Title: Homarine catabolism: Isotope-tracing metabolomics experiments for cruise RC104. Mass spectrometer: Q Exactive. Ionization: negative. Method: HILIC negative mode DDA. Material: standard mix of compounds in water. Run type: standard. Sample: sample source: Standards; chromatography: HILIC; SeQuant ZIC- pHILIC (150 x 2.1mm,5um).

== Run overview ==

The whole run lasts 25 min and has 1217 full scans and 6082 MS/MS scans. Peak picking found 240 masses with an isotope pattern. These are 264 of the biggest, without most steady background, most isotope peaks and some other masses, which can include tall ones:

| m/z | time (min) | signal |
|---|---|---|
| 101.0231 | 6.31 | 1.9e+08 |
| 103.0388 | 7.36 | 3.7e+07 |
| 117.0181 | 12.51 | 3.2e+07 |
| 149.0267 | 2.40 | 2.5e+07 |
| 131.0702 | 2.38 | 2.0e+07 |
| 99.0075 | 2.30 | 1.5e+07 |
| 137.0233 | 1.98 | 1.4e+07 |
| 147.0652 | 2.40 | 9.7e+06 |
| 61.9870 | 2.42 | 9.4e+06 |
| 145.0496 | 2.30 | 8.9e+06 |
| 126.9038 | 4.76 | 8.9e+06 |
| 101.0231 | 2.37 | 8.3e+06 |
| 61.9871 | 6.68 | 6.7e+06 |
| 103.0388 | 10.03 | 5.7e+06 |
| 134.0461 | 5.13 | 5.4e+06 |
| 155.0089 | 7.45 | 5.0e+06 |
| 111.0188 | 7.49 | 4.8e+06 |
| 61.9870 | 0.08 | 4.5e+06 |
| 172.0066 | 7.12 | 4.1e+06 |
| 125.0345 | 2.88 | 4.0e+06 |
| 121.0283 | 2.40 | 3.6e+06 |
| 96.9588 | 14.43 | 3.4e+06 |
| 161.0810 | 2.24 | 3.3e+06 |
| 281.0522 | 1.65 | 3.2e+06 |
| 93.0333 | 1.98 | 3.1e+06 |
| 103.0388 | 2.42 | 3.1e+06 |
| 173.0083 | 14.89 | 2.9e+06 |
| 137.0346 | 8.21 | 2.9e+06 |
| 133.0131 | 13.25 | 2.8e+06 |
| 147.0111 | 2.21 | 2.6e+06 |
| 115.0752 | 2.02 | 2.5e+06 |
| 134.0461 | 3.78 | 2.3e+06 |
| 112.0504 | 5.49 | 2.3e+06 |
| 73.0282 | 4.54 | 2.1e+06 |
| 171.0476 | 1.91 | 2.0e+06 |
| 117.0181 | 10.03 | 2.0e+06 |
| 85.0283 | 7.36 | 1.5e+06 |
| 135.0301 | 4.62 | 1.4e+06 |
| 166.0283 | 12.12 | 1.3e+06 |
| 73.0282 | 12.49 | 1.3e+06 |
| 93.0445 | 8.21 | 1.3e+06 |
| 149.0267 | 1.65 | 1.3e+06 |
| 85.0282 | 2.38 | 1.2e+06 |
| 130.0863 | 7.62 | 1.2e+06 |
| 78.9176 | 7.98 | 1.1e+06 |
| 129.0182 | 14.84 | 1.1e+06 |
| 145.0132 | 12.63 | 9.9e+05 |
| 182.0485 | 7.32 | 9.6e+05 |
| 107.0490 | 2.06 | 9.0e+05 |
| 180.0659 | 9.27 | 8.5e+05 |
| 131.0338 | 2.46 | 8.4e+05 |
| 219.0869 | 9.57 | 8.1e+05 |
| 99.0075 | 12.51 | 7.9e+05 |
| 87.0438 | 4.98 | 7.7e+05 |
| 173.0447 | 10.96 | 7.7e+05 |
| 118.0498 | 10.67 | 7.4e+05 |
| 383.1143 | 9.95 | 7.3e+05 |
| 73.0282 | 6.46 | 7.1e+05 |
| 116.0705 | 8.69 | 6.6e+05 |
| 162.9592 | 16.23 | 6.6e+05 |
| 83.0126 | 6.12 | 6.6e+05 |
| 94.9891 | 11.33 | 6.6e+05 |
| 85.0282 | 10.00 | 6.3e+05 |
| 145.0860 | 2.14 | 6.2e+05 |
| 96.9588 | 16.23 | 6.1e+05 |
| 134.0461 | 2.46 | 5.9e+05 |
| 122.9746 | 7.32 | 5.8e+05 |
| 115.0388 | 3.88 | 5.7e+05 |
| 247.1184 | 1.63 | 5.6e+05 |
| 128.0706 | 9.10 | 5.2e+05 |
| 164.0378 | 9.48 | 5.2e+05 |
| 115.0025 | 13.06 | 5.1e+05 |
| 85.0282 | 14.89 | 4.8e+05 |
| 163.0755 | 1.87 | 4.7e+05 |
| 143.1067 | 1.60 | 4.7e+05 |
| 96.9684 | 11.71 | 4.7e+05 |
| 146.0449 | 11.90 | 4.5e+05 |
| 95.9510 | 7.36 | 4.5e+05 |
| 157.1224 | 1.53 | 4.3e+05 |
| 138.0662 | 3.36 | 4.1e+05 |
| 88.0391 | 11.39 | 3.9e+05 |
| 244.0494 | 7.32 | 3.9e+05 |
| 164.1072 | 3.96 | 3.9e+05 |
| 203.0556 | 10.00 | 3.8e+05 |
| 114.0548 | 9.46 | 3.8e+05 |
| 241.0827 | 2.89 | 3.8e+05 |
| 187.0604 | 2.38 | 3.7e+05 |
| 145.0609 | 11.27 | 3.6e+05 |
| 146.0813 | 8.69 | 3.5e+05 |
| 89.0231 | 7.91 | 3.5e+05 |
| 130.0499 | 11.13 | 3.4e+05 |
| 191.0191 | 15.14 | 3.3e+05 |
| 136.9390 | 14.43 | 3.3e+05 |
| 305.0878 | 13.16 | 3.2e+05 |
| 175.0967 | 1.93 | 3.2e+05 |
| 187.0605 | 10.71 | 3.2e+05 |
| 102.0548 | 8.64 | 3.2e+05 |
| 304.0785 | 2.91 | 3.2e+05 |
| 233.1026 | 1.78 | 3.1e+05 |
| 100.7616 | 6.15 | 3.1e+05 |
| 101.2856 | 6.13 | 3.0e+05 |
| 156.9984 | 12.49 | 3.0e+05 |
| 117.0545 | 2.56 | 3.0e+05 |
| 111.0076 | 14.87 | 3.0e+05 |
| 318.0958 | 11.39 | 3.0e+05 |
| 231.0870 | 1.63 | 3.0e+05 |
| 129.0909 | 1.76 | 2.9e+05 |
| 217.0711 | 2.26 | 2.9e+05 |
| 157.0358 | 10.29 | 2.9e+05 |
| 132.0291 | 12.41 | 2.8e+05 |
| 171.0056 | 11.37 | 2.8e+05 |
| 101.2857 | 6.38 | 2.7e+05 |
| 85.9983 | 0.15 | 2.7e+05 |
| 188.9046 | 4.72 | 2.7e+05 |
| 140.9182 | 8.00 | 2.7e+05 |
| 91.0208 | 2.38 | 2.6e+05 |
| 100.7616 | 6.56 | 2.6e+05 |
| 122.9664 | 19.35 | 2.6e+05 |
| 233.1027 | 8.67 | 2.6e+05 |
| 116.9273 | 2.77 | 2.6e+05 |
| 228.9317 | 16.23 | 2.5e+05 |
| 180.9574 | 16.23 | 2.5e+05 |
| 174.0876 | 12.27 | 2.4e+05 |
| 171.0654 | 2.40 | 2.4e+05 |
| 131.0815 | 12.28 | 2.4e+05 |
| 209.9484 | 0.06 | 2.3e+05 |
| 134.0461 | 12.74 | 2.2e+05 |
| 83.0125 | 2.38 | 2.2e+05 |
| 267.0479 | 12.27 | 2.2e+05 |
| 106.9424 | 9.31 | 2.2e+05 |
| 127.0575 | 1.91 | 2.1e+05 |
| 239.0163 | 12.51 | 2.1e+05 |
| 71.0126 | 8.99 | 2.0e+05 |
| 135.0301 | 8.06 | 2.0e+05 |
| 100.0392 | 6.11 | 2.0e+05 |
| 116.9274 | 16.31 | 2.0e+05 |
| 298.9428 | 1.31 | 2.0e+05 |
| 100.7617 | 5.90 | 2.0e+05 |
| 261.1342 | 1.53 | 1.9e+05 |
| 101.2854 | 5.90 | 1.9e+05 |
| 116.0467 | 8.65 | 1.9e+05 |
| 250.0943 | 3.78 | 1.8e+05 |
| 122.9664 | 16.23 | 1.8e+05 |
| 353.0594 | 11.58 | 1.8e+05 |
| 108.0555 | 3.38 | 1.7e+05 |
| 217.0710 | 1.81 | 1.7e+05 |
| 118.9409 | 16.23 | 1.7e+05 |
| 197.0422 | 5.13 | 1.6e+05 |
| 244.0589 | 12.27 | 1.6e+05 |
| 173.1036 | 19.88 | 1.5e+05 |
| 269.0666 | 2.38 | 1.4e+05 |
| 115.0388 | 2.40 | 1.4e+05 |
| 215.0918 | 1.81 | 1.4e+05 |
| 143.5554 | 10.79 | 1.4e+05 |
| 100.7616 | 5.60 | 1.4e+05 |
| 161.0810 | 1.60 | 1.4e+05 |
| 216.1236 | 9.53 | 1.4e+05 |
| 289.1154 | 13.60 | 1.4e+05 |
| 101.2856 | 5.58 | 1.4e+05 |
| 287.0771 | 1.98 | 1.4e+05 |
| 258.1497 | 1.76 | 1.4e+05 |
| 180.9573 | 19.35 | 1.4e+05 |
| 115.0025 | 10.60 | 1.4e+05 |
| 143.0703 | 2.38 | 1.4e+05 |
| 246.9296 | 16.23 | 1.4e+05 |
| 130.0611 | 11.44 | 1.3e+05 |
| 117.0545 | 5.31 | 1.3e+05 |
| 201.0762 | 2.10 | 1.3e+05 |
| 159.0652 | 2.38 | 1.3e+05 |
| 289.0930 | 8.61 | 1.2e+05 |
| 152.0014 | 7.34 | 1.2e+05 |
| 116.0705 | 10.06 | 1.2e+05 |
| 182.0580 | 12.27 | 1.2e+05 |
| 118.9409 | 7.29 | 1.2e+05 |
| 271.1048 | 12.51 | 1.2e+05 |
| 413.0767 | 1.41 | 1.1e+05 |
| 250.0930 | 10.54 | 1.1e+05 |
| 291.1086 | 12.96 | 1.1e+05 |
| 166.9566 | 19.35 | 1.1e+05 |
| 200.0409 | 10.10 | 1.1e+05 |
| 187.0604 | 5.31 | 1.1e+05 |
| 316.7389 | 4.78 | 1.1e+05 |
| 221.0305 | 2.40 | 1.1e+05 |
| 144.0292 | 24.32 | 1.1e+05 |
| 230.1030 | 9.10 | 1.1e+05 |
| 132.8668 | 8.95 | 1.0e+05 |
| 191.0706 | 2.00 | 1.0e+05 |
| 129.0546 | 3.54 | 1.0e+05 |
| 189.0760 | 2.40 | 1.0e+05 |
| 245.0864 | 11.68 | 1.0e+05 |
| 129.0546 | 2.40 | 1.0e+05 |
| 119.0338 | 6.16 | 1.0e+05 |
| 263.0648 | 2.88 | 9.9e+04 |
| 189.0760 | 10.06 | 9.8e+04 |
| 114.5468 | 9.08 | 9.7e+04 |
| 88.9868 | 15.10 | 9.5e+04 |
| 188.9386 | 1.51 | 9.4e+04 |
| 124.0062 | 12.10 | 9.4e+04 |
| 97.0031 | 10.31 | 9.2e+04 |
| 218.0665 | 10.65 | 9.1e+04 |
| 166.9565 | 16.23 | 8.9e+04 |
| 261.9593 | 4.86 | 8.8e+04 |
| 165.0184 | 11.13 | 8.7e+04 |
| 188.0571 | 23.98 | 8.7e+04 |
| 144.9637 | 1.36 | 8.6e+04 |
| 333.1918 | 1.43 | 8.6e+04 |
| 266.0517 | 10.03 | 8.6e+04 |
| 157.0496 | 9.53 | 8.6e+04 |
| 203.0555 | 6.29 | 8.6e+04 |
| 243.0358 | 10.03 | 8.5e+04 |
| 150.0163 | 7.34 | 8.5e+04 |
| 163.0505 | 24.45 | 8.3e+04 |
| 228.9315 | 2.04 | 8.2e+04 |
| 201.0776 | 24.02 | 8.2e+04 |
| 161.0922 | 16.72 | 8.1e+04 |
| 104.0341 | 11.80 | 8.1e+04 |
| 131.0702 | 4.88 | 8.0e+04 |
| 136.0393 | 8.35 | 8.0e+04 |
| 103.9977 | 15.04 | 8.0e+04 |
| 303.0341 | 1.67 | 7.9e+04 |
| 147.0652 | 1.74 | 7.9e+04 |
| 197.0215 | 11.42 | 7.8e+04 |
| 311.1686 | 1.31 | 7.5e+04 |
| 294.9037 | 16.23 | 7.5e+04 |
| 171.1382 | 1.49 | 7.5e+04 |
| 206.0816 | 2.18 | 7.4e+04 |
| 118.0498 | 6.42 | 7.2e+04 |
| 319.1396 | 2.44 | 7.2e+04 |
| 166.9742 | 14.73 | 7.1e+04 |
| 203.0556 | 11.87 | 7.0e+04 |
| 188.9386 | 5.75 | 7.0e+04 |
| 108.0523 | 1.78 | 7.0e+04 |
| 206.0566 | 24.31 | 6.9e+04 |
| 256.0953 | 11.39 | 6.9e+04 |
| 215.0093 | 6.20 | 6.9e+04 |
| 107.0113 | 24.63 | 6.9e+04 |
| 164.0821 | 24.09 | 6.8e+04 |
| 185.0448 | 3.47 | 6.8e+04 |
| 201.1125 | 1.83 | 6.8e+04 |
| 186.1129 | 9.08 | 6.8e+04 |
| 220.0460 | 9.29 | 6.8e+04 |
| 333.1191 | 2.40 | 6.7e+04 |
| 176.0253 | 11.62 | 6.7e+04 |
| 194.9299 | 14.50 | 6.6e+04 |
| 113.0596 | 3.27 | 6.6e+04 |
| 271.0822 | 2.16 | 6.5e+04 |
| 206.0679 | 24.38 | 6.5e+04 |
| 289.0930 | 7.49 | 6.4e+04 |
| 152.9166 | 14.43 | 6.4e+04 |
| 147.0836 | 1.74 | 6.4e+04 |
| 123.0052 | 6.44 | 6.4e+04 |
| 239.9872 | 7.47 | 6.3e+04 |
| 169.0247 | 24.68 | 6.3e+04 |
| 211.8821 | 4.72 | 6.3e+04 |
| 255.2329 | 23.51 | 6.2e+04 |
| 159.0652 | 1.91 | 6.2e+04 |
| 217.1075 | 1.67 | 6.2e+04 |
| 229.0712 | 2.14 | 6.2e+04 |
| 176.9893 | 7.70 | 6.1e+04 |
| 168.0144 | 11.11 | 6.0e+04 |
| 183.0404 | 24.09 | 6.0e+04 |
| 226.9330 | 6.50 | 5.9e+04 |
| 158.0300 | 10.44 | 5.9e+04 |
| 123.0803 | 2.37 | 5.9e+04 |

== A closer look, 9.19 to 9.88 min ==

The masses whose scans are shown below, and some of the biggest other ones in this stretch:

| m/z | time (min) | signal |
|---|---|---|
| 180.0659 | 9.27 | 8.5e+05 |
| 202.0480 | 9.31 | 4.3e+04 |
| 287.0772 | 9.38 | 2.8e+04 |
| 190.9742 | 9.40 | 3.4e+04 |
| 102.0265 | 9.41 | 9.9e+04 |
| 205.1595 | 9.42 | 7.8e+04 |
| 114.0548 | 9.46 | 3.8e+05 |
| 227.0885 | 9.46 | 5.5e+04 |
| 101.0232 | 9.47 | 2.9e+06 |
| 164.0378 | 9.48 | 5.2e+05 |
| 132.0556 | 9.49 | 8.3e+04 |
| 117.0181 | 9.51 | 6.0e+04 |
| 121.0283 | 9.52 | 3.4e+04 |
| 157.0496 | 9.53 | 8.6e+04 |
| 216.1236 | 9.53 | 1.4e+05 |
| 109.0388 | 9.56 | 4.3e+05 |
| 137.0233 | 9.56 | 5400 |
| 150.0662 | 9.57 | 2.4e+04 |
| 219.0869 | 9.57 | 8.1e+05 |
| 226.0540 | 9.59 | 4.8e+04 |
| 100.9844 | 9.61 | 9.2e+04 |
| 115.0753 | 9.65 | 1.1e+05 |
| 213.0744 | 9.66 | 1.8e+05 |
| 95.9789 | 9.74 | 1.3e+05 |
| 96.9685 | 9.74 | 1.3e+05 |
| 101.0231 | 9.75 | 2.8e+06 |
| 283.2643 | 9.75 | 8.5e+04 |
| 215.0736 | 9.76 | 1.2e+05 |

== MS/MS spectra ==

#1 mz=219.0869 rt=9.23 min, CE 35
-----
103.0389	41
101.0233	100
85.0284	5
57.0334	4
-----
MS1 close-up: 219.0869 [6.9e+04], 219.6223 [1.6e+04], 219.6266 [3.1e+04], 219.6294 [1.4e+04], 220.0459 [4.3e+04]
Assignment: The ion is C9H15O6-. Estimated probability 0.98.
Annotated peaks:
  103.0389 C4H7O3-
  101.0233 C4H5O3-
  85.0284 C4H5O2-
  57.0334 C3H5O-

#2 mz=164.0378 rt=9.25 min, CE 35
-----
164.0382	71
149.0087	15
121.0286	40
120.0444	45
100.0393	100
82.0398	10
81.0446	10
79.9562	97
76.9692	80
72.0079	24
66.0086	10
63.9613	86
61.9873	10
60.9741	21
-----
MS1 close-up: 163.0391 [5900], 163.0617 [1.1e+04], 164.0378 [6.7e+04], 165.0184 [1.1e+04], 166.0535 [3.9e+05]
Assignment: [M-H]- of C5H11NO3S. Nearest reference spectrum Methionine sulfoxide, C(N)(CCS(C)=O)C(=O)O; the fit is partial, so an isomer is as likely. (Carboxylic acids and derivatives).
Annotated peaks:
  164.0382 C5H10NO3S- (precursor)
  100.0393 C4H6NO2-
  76.9692 CHO2S-
  72.0079 C2H2NO2-
  60.9741 CHOS-

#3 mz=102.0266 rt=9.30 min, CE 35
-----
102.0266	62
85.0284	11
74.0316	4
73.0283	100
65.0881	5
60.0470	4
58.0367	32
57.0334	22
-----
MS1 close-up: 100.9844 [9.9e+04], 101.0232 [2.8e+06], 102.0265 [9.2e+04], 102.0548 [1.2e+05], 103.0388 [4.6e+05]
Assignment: Losses from the precursor: CO2 to 58.0367. The spectrum may be mixed.

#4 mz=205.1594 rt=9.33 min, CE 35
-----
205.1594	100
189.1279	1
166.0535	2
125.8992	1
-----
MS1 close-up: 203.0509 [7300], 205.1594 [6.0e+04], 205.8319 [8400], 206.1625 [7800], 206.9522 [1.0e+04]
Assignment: Ion formula probably C14H21O-. A better scan would help confirm this.

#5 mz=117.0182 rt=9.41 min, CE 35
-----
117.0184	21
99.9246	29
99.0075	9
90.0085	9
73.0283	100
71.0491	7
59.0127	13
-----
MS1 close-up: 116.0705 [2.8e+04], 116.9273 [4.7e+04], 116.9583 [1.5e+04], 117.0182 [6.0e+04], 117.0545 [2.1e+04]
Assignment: The ion is C4H5O4-. Estimated probability 1.00.
Annotated peaks:
  117.0184 C4H5O4- (precursor)
  99.0075 C4H3O3-
  73.0283 C3H5O2-
  59.0127 C2H3O2-

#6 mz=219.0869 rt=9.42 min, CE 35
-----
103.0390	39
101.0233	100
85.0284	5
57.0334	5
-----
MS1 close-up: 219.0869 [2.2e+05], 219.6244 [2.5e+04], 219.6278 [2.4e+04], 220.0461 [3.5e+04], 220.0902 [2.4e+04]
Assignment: The ion is C9H15O6-. Estimated probability 0.98.
Annotated peaks:
  103.0390 C4H7O3-
  101.0233 C4H5O3-
  85.0284 C4H5O2-
  57.0334 C3H5O-

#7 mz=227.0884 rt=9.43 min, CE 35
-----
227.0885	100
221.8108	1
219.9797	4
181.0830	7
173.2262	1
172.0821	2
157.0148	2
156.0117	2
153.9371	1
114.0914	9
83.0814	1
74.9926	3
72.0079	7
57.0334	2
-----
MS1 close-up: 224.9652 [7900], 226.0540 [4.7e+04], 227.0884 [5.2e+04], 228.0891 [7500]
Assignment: Formula candidates: C7H19N2O2S2-, score 0.19. By mass alone: 57.0334 C3H5O-.

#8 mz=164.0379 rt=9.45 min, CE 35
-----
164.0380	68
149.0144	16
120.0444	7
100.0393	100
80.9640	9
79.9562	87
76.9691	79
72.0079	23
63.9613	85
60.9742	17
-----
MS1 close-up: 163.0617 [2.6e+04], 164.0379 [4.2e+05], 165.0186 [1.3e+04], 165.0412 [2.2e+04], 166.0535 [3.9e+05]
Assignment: Neutral formula C5H11NO3S ([M-H]-); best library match Methionine sulfoxide, SMILES S(C)(=O)CCC(N)C(=O)O. (Carboxylic acids and derivatives).
Annotated peaks:
  164.0380 C5H10NO3S- (precursor)
  100.0393 C4H6NO2- (*CCC(N)C(=O)O)
  80.9640 HO3S-
  76.9691 CHO2S-
  72.0079 C2H2NO2-
  60.9742 CHOS-

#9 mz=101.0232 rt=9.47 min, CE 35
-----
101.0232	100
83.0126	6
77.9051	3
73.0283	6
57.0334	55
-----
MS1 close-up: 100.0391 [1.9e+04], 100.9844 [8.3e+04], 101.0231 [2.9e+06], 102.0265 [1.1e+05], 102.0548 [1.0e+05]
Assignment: The ion is C4H5O3-. Estimated probability 0.92.
Annotated peaks:
  101.0232 C4H5O3- (precursor)
  83.0126 C4H3O2-
  73.0283 C3H5O2-
  57.0334 C3H5O-

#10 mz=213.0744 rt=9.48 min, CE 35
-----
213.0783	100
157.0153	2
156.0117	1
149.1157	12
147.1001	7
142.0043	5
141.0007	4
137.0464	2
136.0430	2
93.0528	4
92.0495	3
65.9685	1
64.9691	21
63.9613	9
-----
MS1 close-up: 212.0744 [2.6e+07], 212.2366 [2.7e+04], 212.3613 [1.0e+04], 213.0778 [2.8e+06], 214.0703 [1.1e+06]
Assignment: By mass alone: 92.0495 C6H6N-. The spectrum may be mixed.

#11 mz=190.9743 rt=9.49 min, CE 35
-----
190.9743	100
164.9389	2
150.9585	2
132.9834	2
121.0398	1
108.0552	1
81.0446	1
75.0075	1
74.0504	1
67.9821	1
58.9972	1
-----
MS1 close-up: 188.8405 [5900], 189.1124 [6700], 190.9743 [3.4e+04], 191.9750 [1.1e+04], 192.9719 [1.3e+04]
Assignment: Likely inorganic or metal-containing ion. A better scan would help confirm this. Estimated probability 0.78.

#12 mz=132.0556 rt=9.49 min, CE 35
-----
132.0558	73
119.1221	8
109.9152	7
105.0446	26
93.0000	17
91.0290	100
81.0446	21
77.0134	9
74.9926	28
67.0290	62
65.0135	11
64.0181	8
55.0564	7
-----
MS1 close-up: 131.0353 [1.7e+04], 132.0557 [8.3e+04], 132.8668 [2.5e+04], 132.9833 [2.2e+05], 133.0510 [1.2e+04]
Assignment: Formula candidates: C7H6N3-, score 0.76. Top candidate: [M-H]- of C7H7N3. If C7H6N3-: assigned product ions: 105.0446 C6H5N2-, 91.0290 C5H3N2-, 77.0134 C4HN2-, 67.0290 C3H3N2-, 65.0135 C3HN2-, 64.0181 C4H2N-. Losses from the precursor: HCN to 105.0446.

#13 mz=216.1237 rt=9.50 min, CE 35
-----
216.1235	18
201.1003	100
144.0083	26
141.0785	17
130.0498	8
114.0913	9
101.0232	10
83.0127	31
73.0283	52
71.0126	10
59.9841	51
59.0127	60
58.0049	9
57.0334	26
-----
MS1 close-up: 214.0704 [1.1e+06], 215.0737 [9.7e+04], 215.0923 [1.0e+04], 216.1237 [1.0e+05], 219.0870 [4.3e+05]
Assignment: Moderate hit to Propionylcarnitine, CCC(=O)OC(CC(=O)[O-])C[N+](C)(C)C; C10H19NO4 as [M-H]-. The formula is firmer than the structure. Class: Lipids and lipid-like molecules / Fatty Acyls.
Annotated peaks:
  216.1235 C10H18NO4- (precursor)
  114.0913 C6H12NO-
  101.0232 C4H5O3-
  83.0127 C4H3O2-
  73.0283 C3H5O2-
  59.0127 C2H3O2-
  57.0334 C3H5O-

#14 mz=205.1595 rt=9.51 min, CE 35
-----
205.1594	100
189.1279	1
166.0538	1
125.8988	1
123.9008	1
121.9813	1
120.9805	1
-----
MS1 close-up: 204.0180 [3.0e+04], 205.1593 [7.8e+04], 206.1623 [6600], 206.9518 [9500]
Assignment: Ion formula probably C14H21O-. A better scan would help confirm this.

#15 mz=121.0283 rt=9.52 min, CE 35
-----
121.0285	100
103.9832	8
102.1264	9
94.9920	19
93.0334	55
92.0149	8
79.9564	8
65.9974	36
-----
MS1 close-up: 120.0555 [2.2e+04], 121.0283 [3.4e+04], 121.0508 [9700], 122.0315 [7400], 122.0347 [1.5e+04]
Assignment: Ion formula probably C7H5O2-. A better scan would help confirm this.

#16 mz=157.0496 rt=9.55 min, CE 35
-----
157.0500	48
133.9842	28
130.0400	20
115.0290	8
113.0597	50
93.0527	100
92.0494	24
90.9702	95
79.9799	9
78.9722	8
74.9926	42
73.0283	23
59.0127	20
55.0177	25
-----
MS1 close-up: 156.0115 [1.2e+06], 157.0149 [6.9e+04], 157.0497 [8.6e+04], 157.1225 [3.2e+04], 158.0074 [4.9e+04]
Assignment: Ion formula probably C7H9O4-. Another ion of the same compound would help confirm this. The spectrum may be mixed.

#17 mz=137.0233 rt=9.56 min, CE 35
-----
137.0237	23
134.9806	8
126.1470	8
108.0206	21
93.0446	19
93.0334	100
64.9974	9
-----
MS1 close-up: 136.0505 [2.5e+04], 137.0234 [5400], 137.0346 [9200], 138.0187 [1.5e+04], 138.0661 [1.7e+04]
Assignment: Formula candidates: C7H5O3-, score 0.66. Top candidate: [M-H]- of C7H6O3. Losses from the precursor: CO2 to 93.0334. The spectrum may be mixed.

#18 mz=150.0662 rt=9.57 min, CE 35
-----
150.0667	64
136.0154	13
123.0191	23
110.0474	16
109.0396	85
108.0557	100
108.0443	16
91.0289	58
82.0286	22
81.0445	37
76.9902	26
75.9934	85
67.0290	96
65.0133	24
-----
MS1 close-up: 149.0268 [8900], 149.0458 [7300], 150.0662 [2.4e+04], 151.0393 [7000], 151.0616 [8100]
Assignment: Ion formula probably C7H8N3O-. A better scan would help confirm this. Estimated probability 0.74.
Annotated peaks:
  150.0667 C7H8N3O- (precursor)
  109.0396 C5H5N2O-
  108.0557 C5H6N3-
  108.0443 C6H6NO-
  91.0289 C5H3N2-
  82.0286 C4H4NO-
  81.0445 C4H5N2-
  67.0290 C3H3N2-
  65.0133 C3HN2-

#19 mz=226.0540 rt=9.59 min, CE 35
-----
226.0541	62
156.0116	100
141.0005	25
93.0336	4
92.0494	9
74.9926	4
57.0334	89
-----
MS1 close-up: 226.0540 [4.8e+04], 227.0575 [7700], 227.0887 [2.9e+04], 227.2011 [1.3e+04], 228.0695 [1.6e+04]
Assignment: [M-H]- of C10H13NO3S; best candidate, uncertain: N-(3-oxobutyl)benzenesulfonamide, CC(=O)CCNS(=O)(=O)c1ccccc1. Estimated probability 0.54. Class: Benzene and substituted derivatives.
Annotated peaks:
  226.0541 C10H12NO3S- (precursor)
  156.0116 C6H6NO2S-
  141.0005 C6H5O2S-
  93.0336 C6H5O-
  92.0494 C6H6N-
  57.0334 C3H5O-
Structure candidates for C10H13NO3S [M-H]-, most likely first:
  N-(3-oxobutyl)benzenesulfonamide, CC(=O)CCNS(=O)(=O)c1ccccc1 (54%)
  CC(C=O)CNS(=O)(=O)c1ccccc1 (in silico) (3%)
  other (43%)

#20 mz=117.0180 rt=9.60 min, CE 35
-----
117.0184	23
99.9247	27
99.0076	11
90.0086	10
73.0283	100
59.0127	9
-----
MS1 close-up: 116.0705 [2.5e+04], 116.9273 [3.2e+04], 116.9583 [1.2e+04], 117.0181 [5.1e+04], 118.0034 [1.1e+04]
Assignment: The ion is C4H5O4-. Estimated probability 1.00.
Annotated peaks:
  117.0184 C4H5O4- (precursor)
  99.0076 C4H3O3-
  73.0283 C3H5O2-
  59.0127 C2H3O2-

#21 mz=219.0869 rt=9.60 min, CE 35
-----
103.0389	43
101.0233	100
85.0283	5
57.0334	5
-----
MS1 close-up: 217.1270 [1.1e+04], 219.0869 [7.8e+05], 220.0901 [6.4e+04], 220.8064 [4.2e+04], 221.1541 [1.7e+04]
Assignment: The ion is C9H15O6-. Estimated probability 0.98.
Annotated peaks:
  103.0389 C4H7O3-
  101.0233 C4H5O3-
  85.0283 C4H5O2-
  57.0334 C3H5O-

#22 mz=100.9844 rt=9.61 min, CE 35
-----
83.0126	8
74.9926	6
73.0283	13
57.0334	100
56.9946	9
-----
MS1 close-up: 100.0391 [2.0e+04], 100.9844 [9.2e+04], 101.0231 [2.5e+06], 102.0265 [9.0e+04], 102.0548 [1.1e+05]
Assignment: Not annotated. The spectrum may be mixed.

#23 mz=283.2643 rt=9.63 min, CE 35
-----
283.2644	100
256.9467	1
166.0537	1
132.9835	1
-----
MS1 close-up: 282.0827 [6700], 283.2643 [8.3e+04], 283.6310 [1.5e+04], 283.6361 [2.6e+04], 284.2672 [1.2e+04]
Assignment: Ion formula probably C18H35O2-.

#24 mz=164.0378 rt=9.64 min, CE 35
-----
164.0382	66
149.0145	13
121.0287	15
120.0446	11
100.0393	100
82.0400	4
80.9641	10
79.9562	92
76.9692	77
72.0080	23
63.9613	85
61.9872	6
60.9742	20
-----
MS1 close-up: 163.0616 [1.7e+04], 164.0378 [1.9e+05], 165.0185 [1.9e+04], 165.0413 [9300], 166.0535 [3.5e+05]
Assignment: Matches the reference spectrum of Methionine sulfoxide. Formula C5H11NO3S, ion [M-H]-, structure CS(=O)CCC(N)C(=O)O. Compound class: Organic acids and derivatives > Carboxylic acids and derivatives.
Annotated peaks:
  164.0382 C5H10NO3S- (precursor)
  100.0393 C4H6NO2- (*CCC(N)C(=O)O)
  80.9641 HO3S-
  76.9692 CHO2S-
  72.0080 C2H2NO2-
  60.9742 CHOS-

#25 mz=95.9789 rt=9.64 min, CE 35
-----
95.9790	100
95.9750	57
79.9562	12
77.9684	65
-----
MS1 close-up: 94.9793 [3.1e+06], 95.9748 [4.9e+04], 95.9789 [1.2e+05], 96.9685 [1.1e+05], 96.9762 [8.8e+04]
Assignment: Likely inorganic or metal-containing ion. Estimated probability 0.80.

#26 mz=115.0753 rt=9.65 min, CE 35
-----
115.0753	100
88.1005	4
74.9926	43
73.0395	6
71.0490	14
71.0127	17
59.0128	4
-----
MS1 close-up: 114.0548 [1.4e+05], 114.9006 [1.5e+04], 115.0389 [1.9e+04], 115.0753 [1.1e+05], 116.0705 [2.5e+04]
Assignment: By mass alone: 73.0395 C2H5N2O-, 71.0127 C3H3O2-, 59.0128 C2H3O2-.

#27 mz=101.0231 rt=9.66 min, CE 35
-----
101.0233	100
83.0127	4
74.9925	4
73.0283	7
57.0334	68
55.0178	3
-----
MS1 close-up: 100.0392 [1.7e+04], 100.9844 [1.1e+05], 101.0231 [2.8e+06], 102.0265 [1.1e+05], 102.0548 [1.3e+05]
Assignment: The ion is C4H5O3-. Estimated probability 0.92.
Annotated peaks:
  101.0233 C4H5O3- (precursor)
  83.0127 C4H3O2-
  73.0283 C3H5O2-
  57.0334 C3H5O-
  55.0178 C3H3O-

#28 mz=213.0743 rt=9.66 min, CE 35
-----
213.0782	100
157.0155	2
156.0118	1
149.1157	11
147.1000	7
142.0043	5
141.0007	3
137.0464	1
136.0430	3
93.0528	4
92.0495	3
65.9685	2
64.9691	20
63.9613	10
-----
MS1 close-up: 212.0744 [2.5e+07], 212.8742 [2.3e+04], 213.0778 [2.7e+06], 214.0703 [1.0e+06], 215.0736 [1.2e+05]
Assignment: By mass alone: 92.0495 C6H6N-. The spectrum may be mixed.

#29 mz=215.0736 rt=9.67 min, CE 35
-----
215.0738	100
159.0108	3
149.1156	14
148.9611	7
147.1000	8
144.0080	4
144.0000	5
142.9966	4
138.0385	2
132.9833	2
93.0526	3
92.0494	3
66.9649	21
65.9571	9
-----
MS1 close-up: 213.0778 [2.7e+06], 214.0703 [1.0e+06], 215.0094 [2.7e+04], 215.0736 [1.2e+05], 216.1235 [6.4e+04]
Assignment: Losses from the precursor: C4H8 to 159.0108.

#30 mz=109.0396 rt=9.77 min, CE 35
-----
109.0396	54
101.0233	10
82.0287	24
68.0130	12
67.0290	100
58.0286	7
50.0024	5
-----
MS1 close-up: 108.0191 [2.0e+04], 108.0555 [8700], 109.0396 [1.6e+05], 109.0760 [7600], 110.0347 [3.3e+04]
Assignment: Ion formula probably C5H5N2O-. Possibly formed in the source. Estimated probability 0.62.
Annotated peaks:
  109.0396 C5H5N2O- (precursor)
  82.0287 C4H4NO-
  68.0130 C3H2NO-
  67.0290 C3H3N2-
  50.0024 C3N-

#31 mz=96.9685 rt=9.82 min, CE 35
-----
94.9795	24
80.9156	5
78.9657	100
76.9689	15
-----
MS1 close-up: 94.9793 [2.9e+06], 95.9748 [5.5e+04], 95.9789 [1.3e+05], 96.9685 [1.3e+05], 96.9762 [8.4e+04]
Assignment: Likely inorganic or metal-containing ion. Estimated probability 0.80. The spectrum may be mixed.

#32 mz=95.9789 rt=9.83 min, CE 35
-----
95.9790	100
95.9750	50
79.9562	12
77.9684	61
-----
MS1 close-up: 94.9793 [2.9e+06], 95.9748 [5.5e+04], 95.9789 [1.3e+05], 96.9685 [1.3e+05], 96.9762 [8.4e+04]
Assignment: Likely inorganic or metal-containing ion. Estimated probability 0.80.

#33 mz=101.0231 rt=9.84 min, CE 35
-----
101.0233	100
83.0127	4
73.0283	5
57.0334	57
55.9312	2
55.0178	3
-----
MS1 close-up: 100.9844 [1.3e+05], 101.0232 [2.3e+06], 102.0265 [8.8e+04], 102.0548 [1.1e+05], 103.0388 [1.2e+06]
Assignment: The ion is C4H5O3-. Estimated probability 0.92.
Annotated peaks:
  101.0233 C4H5O3- (precursor)
  83.0127 C4H3O2-
  73.0283 C3H5O2-
  57.0334 C3H5O-
  55.0178 C3H3O-

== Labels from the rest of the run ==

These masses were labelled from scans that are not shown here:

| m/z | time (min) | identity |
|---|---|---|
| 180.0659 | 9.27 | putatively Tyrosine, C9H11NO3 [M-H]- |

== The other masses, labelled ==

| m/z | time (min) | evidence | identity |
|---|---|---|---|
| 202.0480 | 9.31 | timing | probably [M+Na-2H]- of the molecule that gives 180.0659 (putatively Tyrosine) |
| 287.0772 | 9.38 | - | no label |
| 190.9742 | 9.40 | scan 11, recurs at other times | probably an inorganic or metal-containing ion (perhaps background, or a peak's tail) |
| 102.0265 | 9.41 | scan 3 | no label |
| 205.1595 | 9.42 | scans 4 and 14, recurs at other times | tentatively C14H21O- (perhaps background, or a peak's tail) |
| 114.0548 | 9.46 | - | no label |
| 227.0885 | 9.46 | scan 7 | no label |
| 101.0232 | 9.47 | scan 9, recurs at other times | C4H5O3- (perhaps background, or a peak's tail) |
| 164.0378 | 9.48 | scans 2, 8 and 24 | putatively Methionine sulfoxide, C5H11NO3S [M-H]- |
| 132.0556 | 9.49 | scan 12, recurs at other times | no label (perhaps background, or a peak's tail) |
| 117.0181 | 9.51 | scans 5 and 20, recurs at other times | C4H5O4- (perhaps background, or a peak's tail) |
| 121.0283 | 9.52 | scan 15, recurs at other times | tentatively C7H5O2- (perhaps background, or a peak's tail) |
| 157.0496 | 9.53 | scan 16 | tentatively C7H9O4- (the spectrum may be mixed) |
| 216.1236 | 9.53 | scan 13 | tentatively Propionylcarnitine or an isomer, C10H19NO4 [M-H]- |
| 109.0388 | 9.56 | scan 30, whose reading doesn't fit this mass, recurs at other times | no label (perhaps background, or a peak's tail) |
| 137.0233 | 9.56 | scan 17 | no label |
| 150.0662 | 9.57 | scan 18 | tentatively C7H8N3O- |
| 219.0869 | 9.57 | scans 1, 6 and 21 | C9H15O6- |
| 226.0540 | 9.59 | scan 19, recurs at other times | tentatively N-(3-oxobutyl)benzenesulfonamide, C10H13NO3S [M-H]- (perhaps background, or a peak's tail) |
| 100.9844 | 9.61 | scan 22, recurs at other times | no label (perhaps background, or a peak's tail) |
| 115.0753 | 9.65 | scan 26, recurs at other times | no label (perhaps background, or a peak's tail) |
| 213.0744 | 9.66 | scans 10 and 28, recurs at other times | no label (perhaps background, or a peak's tail) |
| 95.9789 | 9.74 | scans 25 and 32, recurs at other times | probably an inorganic or metal-containing ion (perhaps background, or a peak's tail) |
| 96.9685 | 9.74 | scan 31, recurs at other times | probably an inorganic or metal-containing ion (perhaps background, or a peak's tail) |
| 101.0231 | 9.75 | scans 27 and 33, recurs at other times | C4H5O3- (perhaps background, or a peak's tail) |
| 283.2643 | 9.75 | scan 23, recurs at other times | tentatively C18H35O2- (perhaps background, or a peak's tail) |
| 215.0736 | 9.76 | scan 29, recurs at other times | no label (perhaps background, or a peak's tail) |

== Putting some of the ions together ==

- At 9.27 min, 2 masses probably come from one molecule, putatively Tyrosine (C9H11NO3): 180.0659 [M-H]- and 202.0480 [M+Na-2H]-.